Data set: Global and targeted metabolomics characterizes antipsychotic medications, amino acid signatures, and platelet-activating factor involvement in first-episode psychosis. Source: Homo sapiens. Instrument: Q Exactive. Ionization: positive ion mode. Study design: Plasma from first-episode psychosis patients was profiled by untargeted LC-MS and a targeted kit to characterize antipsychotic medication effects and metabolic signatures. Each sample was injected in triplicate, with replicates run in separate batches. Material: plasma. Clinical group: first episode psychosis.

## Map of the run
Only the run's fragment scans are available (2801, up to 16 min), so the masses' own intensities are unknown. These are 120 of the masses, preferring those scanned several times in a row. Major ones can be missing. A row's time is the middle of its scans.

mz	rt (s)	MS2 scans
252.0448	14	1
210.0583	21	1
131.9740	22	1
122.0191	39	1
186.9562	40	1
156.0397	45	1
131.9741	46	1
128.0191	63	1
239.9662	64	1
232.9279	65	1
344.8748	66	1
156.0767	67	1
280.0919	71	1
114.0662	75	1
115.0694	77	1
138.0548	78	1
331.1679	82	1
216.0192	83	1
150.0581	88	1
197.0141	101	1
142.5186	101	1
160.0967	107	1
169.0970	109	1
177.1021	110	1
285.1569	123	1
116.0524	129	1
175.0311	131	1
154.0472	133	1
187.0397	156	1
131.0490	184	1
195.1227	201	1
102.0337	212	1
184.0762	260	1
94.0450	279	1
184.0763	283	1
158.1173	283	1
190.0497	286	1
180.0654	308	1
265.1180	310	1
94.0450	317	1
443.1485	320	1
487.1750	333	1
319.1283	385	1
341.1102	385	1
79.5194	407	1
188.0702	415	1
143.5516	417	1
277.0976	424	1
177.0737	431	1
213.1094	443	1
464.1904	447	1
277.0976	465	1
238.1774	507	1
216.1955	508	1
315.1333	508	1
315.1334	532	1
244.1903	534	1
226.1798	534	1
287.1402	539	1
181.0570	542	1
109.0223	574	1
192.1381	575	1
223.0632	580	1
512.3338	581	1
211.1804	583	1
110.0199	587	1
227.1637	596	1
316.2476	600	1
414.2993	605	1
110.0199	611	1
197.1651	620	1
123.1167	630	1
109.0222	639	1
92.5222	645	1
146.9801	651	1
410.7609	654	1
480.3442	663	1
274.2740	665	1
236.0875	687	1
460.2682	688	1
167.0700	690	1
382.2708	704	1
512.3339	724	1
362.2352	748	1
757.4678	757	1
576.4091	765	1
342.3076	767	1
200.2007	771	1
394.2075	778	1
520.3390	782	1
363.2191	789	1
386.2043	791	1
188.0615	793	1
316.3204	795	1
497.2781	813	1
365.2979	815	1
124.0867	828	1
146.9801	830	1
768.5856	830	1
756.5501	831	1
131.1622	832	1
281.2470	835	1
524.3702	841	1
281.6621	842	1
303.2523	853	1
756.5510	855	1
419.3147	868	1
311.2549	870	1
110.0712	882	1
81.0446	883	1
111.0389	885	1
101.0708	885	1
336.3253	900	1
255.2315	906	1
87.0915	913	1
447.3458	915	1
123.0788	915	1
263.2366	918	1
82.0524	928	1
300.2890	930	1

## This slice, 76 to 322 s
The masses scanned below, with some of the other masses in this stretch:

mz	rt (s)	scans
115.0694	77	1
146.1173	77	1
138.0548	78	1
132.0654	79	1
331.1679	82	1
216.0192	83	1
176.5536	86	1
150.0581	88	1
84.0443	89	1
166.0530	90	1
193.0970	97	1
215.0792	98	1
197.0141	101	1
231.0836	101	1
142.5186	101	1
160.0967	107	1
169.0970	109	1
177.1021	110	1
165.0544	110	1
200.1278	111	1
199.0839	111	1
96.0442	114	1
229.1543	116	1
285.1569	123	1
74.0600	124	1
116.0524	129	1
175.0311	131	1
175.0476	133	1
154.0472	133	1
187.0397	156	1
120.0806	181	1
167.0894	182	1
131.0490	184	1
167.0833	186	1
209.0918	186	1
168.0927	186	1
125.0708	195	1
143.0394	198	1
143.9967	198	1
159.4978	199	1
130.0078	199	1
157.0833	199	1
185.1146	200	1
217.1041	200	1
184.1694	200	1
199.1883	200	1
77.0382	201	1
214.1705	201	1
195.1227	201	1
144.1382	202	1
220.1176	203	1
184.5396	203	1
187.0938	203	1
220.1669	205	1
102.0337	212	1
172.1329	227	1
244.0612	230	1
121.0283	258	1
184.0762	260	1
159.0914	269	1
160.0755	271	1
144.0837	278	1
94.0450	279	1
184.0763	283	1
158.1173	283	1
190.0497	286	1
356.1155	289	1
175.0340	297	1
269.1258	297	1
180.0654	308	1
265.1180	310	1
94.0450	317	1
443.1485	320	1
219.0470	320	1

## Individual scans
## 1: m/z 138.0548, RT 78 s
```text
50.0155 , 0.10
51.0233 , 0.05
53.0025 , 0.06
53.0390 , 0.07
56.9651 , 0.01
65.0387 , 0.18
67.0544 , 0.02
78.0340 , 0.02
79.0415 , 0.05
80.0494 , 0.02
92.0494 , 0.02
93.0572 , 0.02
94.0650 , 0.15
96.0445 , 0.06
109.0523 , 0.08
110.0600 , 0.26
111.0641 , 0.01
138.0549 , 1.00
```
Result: The ion is C7H8NO2+. Class: Pyridines and derivatives.
Peak assignments:
- 50.0155 C4H2+•
- 51.0233 C4H3+
- 53.0025 C3HO+
- 53.0390 C4H5+
- 65.0387 C5H5+
- 67.0544 C5H7+
- 78.0340 C5H4N+
- 79.0415 C5H5N+•
- 80.0494 C5H6N+
- 92.0494 C6H6N+
- 94.0650 C6H8N+
- 96.0445 C5H6NO+
- 109.0523 C6H7NO+•
- 110.0600 C6H8NO+
- 138.0549 C7H8NO2+ (precursor)

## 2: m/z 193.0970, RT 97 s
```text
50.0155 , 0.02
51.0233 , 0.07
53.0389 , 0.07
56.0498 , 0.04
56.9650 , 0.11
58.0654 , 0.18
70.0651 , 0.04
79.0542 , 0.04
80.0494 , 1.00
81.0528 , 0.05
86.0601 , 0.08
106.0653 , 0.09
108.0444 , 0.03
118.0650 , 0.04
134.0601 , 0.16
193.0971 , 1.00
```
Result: 3-Hydroxycotinine, C10H12N2O2, [M+H]+, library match (level 2). SMILES CN1C(=O)C(O)CC1c1cccnc1 A positional isomer or stereoisomer could give the same spectrum.
Peak assignments:
- 58.0654 C3H8N+
- 80.0494 C5H6N+ (piece *c1cccnc1)
- 86.0601 C4H8NO+
- 106.0653 C7H8N+
- 108.0444 C6H6NO+
- 118.0650 C8H8N+
- 134.0601 C8H8NO+
- 193.0971 C10H13N2O2+ (precursor)

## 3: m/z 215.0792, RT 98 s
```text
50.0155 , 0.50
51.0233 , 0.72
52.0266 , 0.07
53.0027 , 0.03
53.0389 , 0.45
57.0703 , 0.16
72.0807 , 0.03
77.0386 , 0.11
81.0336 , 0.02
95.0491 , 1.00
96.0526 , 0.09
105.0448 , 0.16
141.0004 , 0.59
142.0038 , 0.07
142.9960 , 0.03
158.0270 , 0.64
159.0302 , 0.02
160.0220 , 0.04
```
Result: Comes out with scan 2, and the two masses fit one molecule, C10H12N2O2, as [M+H]+ there and [M+Na]+ here. [M+Na]+ of C10H12N2O2, probably 3-Hydroxycotinine, CN1C(=O)C(O)CC1c1cccnc1. This ion alone may not settle the call.
Peak assignments:
- 50.0155 C4H2+•
- 51.0233 C4H3+
- 53.0389 C4H5+
- 57.0703 C4H9+
- 77.0386 C6H5+
- 95.0491 C6H7O+
- 105.0448 C6H5N2+

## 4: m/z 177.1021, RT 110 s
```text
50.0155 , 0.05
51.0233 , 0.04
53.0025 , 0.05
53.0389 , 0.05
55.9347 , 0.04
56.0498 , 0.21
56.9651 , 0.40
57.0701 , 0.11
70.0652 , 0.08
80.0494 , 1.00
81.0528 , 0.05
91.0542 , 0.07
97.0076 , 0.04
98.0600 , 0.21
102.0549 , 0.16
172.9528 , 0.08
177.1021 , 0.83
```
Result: [M+H]+ of C10H12N2O, probably cotinine, CN1C(=O)CCC1c1cccnc1.
Peak assignments:
- 51.0233 C4H3+
- 53.0025 C3HO+
- 53.0389 C4H5+
- 56.0498 C3H6N+
- 57.0701 C4H9+
- 70.0652 C4H8N+ pyrrolinium (proline/pyrrolidine immonium)
- 80.0494 C5H6N+ (piece *c1cccnc1)
- 91.0542 C7H7+
- 98.0600 C5H8NO+ (piece *C1CCC(=O)N1C)
- 177.1021 C10H13N2O+ (precursor)
Candidates for C10H12N2O [M+H]+, with the chance of each:
- cotinine, CN1C(=O)CCC1c1cccnc1: 86%
- none of these: 14%

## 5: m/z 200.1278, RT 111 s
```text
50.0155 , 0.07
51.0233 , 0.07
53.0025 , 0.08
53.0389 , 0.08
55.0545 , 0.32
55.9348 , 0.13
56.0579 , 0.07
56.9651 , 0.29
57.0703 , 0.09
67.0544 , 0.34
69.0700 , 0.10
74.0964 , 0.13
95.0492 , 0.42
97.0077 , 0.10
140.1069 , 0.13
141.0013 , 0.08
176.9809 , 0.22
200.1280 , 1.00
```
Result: The ion is C10H18NO3+.
Peak assignments:
- 50.0155 C4H2+•
- 51.0233 C4H3+
- 53.0025 C3HO+
- 53.0389 C4H5+
- 55.0545 C4H7+
- 57.0703 C4H9+
- 67.0544 C5H7+
- 69.0700 C5H9+
- 74.0964 C4H12N+
- 95.0492 C6H7O+
- 140.1069 C8H14NO+
- 200.1280 C10H18NO3+ (precursor)

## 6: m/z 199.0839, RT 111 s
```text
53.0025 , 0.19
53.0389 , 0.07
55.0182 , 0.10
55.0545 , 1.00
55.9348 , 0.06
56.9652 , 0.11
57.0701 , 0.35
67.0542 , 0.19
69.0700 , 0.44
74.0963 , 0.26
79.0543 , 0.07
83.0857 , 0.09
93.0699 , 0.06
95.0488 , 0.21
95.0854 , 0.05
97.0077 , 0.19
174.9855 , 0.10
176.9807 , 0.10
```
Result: Comes out with scan 4, and together they fit one molecule, C10H12N2O, as [M+H]+ there and [M+Na]+ here. Level 3: C10H12N2O | [M+Na]+ | cotinine or isomer | CN1C(=O)CCC1c1cccnc1.
Peak assignments:
- 55.0545 C4H7+
- 57.0701 C4H9+
- 67.0542 C5H7+
- 69.0700 C5H9+
- 79.0543 C6H7+
- 83.0857 C6H11+
- 93.0699 C7H9+
- 95.0488 C6H7O+
- 95.0854 C7H11+

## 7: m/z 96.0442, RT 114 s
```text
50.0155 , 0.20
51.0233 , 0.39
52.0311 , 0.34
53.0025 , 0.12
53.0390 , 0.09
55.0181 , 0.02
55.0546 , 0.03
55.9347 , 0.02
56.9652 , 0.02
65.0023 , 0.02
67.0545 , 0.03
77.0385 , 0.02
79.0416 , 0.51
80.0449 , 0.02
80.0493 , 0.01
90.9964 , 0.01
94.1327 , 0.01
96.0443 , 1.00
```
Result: The ion is C5H6NO+.
Peak assignments:
- 50.0155 C4H2+•
- 51.0233 C4H3+
- 53.0025 C3HO+
- 53.0390 C4H5+
- 79.0416 C5H5N+•
- 96.0443 C5H6NO+ (precursor)

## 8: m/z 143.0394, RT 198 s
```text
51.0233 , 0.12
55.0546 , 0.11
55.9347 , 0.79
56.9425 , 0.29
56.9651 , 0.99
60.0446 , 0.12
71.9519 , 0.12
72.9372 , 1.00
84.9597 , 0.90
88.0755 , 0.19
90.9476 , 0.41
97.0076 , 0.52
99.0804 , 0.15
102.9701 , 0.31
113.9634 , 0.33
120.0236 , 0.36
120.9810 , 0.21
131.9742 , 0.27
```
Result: Small ions: 51.0233 C4H3+.

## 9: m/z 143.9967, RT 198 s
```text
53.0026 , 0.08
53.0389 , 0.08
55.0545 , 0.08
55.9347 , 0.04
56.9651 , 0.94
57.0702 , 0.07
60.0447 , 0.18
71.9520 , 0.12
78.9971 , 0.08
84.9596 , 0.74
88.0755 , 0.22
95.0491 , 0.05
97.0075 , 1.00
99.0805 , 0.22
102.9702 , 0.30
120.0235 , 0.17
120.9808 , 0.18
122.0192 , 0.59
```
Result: Unassigned.

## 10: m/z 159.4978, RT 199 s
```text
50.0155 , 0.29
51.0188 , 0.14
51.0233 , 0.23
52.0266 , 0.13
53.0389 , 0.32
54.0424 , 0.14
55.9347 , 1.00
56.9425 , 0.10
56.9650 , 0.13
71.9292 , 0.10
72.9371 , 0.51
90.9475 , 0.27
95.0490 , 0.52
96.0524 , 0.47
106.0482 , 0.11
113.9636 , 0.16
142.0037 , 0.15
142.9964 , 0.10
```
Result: No confident match or formula.

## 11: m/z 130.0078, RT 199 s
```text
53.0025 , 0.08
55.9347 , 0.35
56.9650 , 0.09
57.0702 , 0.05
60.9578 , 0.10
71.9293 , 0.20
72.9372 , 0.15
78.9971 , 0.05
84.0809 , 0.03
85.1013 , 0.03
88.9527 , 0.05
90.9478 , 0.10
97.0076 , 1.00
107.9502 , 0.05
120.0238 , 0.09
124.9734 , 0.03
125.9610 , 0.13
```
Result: Reads as inorganic or metal-containing ion.

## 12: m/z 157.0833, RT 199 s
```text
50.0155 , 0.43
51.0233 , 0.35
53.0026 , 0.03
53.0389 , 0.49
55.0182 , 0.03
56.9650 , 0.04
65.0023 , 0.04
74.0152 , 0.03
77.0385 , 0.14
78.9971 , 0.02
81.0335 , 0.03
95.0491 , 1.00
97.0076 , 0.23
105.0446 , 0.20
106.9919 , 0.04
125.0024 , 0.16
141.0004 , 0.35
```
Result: Tentative composition C6H14NaO3+. This spectrum alone may not be enough to confirm it.

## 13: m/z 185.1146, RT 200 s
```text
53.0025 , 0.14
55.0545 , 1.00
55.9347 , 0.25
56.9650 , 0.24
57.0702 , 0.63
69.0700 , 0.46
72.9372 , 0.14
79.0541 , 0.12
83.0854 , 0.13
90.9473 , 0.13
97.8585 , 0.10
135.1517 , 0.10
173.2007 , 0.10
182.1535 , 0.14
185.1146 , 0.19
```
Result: Small ions: 57.0702 C4H9+.

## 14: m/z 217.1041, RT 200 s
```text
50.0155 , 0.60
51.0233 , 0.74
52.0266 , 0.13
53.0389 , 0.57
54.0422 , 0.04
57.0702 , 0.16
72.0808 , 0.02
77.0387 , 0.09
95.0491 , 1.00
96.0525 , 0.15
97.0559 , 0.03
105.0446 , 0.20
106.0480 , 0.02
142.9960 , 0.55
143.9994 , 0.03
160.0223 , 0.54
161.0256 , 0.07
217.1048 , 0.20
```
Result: Tentative composition C8H18NaO5+. This ion alone may not settle the call.
Peak assignments:
- 50.0155 C4H2+•
- 51.0233 C4H3+
- 53.0389 C4H5+
- 57.0702 C4H9+
- 77.0387 C6H5+
- 95.0491 C6H7O+
- 217.1048 C8H18NaO5+ (precursor)

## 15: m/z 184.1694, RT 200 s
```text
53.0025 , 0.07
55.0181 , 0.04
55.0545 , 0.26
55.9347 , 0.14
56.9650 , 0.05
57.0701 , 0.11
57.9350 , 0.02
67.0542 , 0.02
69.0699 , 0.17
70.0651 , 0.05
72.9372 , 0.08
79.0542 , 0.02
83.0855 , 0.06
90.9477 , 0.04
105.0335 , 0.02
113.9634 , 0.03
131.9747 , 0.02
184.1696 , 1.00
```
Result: Ion C11H22NO+, likely [M+H]+ of C11H21NO; structure open.
Peak assignments:
- 53.0025 C3HO+
- 55.0181 C3H3O+
- 55.0545 C4H7+
- 57.0701 C4H9+
- 67.0542 C5H7+
- 69.0699 C5H9+
- 70.0651 C4H8N+
- 79.0542 C6H7+
- 83.0855 C6H11+
- 184.1696 C11H22NO+ (precursor)
Candidates, with the chance of each:
- azacyclododecan-2-one, O=C1CCCCCCCCCCN1 as [M+H]+: 12%
- 11-aminoundecanoicacid, NCCCCCCCCCCC(=O)O as [M+H-H2O]+: 4%
- none of these: 84%

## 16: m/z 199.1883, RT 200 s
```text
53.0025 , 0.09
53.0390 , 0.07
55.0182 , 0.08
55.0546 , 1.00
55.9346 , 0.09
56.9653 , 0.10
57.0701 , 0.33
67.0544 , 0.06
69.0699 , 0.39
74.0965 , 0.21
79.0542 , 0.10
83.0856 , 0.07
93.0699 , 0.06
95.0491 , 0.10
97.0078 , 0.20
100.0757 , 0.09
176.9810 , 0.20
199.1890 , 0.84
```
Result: Small ions: 74.0965 C4H12N+.

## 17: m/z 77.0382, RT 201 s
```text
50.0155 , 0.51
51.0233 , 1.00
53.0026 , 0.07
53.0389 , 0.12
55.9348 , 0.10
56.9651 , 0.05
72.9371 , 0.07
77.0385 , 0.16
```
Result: Tentative composition C6H5+.
Peak assignments:
- 50.0155 C4H2+•
- 51.0233 C4H3+
- 77.0385 C6H5+ (precursor)

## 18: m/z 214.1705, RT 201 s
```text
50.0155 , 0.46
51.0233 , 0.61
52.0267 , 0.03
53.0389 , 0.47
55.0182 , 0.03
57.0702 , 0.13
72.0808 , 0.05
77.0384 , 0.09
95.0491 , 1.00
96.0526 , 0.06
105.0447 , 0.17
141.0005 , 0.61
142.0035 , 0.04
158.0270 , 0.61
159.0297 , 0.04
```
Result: Not annotated.

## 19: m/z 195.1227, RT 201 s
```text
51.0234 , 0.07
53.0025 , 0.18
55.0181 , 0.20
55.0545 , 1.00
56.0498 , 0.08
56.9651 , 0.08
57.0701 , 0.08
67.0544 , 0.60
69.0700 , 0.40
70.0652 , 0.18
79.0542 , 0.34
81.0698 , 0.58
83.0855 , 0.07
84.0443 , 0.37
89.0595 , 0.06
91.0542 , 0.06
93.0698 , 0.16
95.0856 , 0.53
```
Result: Small ions: 89.0595 C4H9O2+, 84.0443 C4H6NO+, 70.0652 C4H8N+, 57.0701 C4H9+, 56.0498 C3H6N+. Often a marker: 84.0443 (glutamate or glutamine fragment), 70.0652 (proline immonium); isomers are possible.

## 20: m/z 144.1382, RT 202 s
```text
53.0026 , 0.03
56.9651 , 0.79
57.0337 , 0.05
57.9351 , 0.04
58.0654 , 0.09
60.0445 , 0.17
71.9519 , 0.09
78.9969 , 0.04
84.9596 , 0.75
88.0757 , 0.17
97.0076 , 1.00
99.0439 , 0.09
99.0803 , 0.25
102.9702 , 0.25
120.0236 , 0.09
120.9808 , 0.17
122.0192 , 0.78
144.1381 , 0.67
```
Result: Tentative composition C8H18NO+. This spectrum alone may not be enough to confirm it. Some main peaks are unassigned, so the spectrum may be mixed.

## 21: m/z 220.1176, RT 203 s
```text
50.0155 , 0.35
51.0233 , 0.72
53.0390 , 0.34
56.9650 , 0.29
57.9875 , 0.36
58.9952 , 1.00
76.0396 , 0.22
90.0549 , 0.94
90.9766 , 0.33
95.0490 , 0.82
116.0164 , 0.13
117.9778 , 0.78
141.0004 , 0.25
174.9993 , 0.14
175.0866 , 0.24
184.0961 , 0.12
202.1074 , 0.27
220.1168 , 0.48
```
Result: The ion is C9H18NO5+.
Peak assignments:
- 50.0155 C4H2+•
- 51.0233 C4H3+
- 53.0390 C4H5+
- 76.0396 C2H6NO2+
- 90.0549 C3H8NO2+
- 95.0490 C6H7O+
- 184.0961 C9H14NO3+
- 202.1074 C9H16NO4+
- 220.1168 C9H18NO5+ (precursor)

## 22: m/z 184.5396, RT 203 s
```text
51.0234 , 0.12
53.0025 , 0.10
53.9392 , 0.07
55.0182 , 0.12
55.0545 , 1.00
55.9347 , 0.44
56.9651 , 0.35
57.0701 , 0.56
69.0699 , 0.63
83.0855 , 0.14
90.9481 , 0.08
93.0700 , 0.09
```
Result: No annotation.

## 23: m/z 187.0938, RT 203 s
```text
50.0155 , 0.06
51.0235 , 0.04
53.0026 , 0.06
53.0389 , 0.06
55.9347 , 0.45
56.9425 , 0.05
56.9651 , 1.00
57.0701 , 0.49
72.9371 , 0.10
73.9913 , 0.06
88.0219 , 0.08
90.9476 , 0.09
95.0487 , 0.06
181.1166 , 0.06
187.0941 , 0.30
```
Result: Small ions: 57.0701 C4H9+.

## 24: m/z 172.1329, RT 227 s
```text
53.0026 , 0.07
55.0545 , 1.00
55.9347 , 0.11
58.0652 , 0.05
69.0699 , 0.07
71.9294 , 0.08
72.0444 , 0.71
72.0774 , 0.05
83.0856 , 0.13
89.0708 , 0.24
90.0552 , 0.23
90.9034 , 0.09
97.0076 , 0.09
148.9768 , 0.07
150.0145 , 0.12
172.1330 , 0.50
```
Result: The ion is C9H18NO2+.
Peak assignments:
- 53.0026 C3HO+
- 55.0545 C4H7+
- 58.0652 C3H8N+
- 69.0699 C5H9+
- 72.0444 C3H6NO+
- 83.0856 C6H11+
- 90.0552 C3H8NO2+
- 172.1330 C9H18NO2+ (precursor)

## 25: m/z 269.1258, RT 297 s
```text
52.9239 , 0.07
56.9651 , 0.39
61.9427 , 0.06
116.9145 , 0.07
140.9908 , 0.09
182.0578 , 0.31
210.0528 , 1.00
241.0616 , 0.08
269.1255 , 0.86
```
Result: The ion is C14H18N2NaO2+. This ion alone may not settle the call.
Peak assignments:
- 182.0578 C10H9NNaO+
- 210.0528 C11H9NNaO2+
- 269.1255 C14H18N2NaO2+ (precursor)

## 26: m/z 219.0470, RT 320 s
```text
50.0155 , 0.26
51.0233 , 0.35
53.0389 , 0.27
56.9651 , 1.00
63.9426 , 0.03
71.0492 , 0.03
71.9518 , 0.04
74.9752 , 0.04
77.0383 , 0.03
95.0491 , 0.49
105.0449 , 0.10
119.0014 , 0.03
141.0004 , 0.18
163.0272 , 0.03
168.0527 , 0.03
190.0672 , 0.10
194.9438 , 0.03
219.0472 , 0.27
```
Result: The ion is C12H11O2S+. Class: Benzene and substituted derivatives.
Peak assignments:
- 50.0155 C4H2+•
- 51.0233 C4H3+
- 53.0389 C4H5+
- 95.0491 C6H7O+
- 141.0004 C6H5O2S+
- 219.0472 C12H11O2S+ (precursor)

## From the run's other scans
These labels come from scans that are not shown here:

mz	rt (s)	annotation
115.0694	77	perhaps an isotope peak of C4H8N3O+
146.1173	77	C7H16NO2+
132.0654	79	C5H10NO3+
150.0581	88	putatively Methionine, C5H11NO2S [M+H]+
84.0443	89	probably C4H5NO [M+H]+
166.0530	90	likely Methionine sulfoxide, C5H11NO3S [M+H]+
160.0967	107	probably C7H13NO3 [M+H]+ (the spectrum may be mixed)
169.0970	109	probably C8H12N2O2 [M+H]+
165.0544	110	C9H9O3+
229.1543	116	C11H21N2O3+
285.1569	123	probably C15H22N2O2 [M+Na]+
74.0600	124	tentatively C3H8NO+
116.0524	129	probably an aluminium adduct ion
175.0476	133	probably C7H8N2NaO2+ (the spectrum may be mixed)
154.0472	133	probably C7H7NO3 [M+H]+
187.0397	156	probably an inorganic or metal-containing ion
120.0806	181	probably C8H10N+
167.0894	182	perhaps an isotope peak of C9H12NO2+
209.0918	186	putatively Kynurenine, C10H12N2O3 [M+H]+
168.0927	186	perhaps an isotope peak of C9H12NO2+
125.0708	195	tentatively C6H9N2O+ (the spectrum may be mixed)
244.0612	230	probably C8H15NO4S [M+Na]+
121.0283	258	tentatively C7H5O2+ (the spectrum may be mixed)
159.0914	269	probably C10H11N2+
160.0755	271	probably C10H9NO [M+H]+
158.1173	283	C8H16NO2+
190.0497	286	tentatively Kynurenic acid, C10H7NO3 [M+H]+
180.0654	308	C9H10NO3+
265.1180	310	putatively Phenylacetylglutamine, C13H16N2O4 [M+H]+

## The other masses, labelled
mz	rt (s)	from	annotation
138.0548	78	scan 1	C7H8NO2+
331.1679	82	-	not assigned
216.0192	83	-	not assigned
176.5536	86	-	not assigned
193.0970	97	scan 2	putatively 3-Hydroxycotinine, C10H12N2O2 [M+H]+
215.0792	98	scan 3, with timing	probably [M+Na]+ of the molecule that gives 193.0970 (putatively 3-Hydroxycotinine)
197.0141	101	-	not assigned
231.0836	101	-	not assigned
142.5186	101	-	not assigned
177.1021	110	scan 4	likely cotinine, C10H12N2O [M+H]+
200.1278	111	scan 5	C10H18NO3+
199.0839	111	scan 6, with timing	probably [M+Na]+ of the molecule that gives 177.1021 (likely cotinine)
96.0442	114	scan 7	C5H6NO+
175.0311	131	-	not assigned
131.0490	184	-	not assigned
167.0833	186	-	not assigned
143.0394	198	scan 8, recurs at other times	not assigned (perhaps background, or a peak's tail)
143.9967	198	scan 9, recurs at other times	not assigned (perhaps background, or a peak's tail)
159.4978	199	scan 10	not assigned
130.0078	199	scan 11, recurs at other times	probably an inorganic or metal-containing ion (perhaps background, or a peak's tail)
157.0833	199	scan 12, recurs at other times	tentatively C6H14NaO3+ (perhaps background, or a peak's tail)
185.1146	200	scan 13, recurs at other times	not assigned (perhaps background, or a peak's tail)
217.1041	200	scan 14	tentatively C8H18NaO5+
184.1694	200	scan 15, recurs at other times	probably C11H21NO [M+H]+ (perhaps background, or a peak's tail)
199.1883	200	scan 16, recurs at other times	not assigned (perhaps background, or a peak's tail)
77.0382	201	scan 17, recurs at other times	tentatively C6H5+ (perhaps background, or a peak's tail)
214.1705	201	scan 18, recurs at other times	not assigned (perhaps background, or a peak's tail)
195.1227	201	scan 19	not assigned
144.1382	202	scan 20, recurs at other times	tentatively C8H18NO+ (the spectrum may be mixed) (perhaps background, or a peak's tail)
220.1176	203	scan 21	C9H18NO5+
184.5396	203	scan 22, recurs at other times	not assigned (perhaps background, or a peak's tail)
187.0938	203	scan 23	not assigned
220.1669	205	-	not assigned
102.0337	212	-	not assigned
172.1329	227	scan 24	C9H18NO2+
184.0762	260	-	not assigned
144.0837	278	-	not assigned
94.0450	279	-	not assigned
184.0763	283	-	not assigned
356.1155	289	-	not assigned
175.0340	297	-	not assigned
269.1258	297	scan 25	probably C14H18N2NaO2+
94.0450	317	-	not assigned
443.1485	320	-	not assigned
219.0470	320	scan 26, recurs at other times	C12H11O2S+ (perhaps background, or a peak's tail)

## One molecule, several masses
- At 97 s, 2 masses probably come from one molecule, putatively 3-Hydroxycotinine (C10H12N2O2): 193.0970 [M+H]+ and 215.0792 [M+Na]+.
- At 110 s, 2 masses probably come from one molecule, likely cotinine (C10H12N2O): 177.1021 [M+H]+ and 199.0839 [M+Na]+.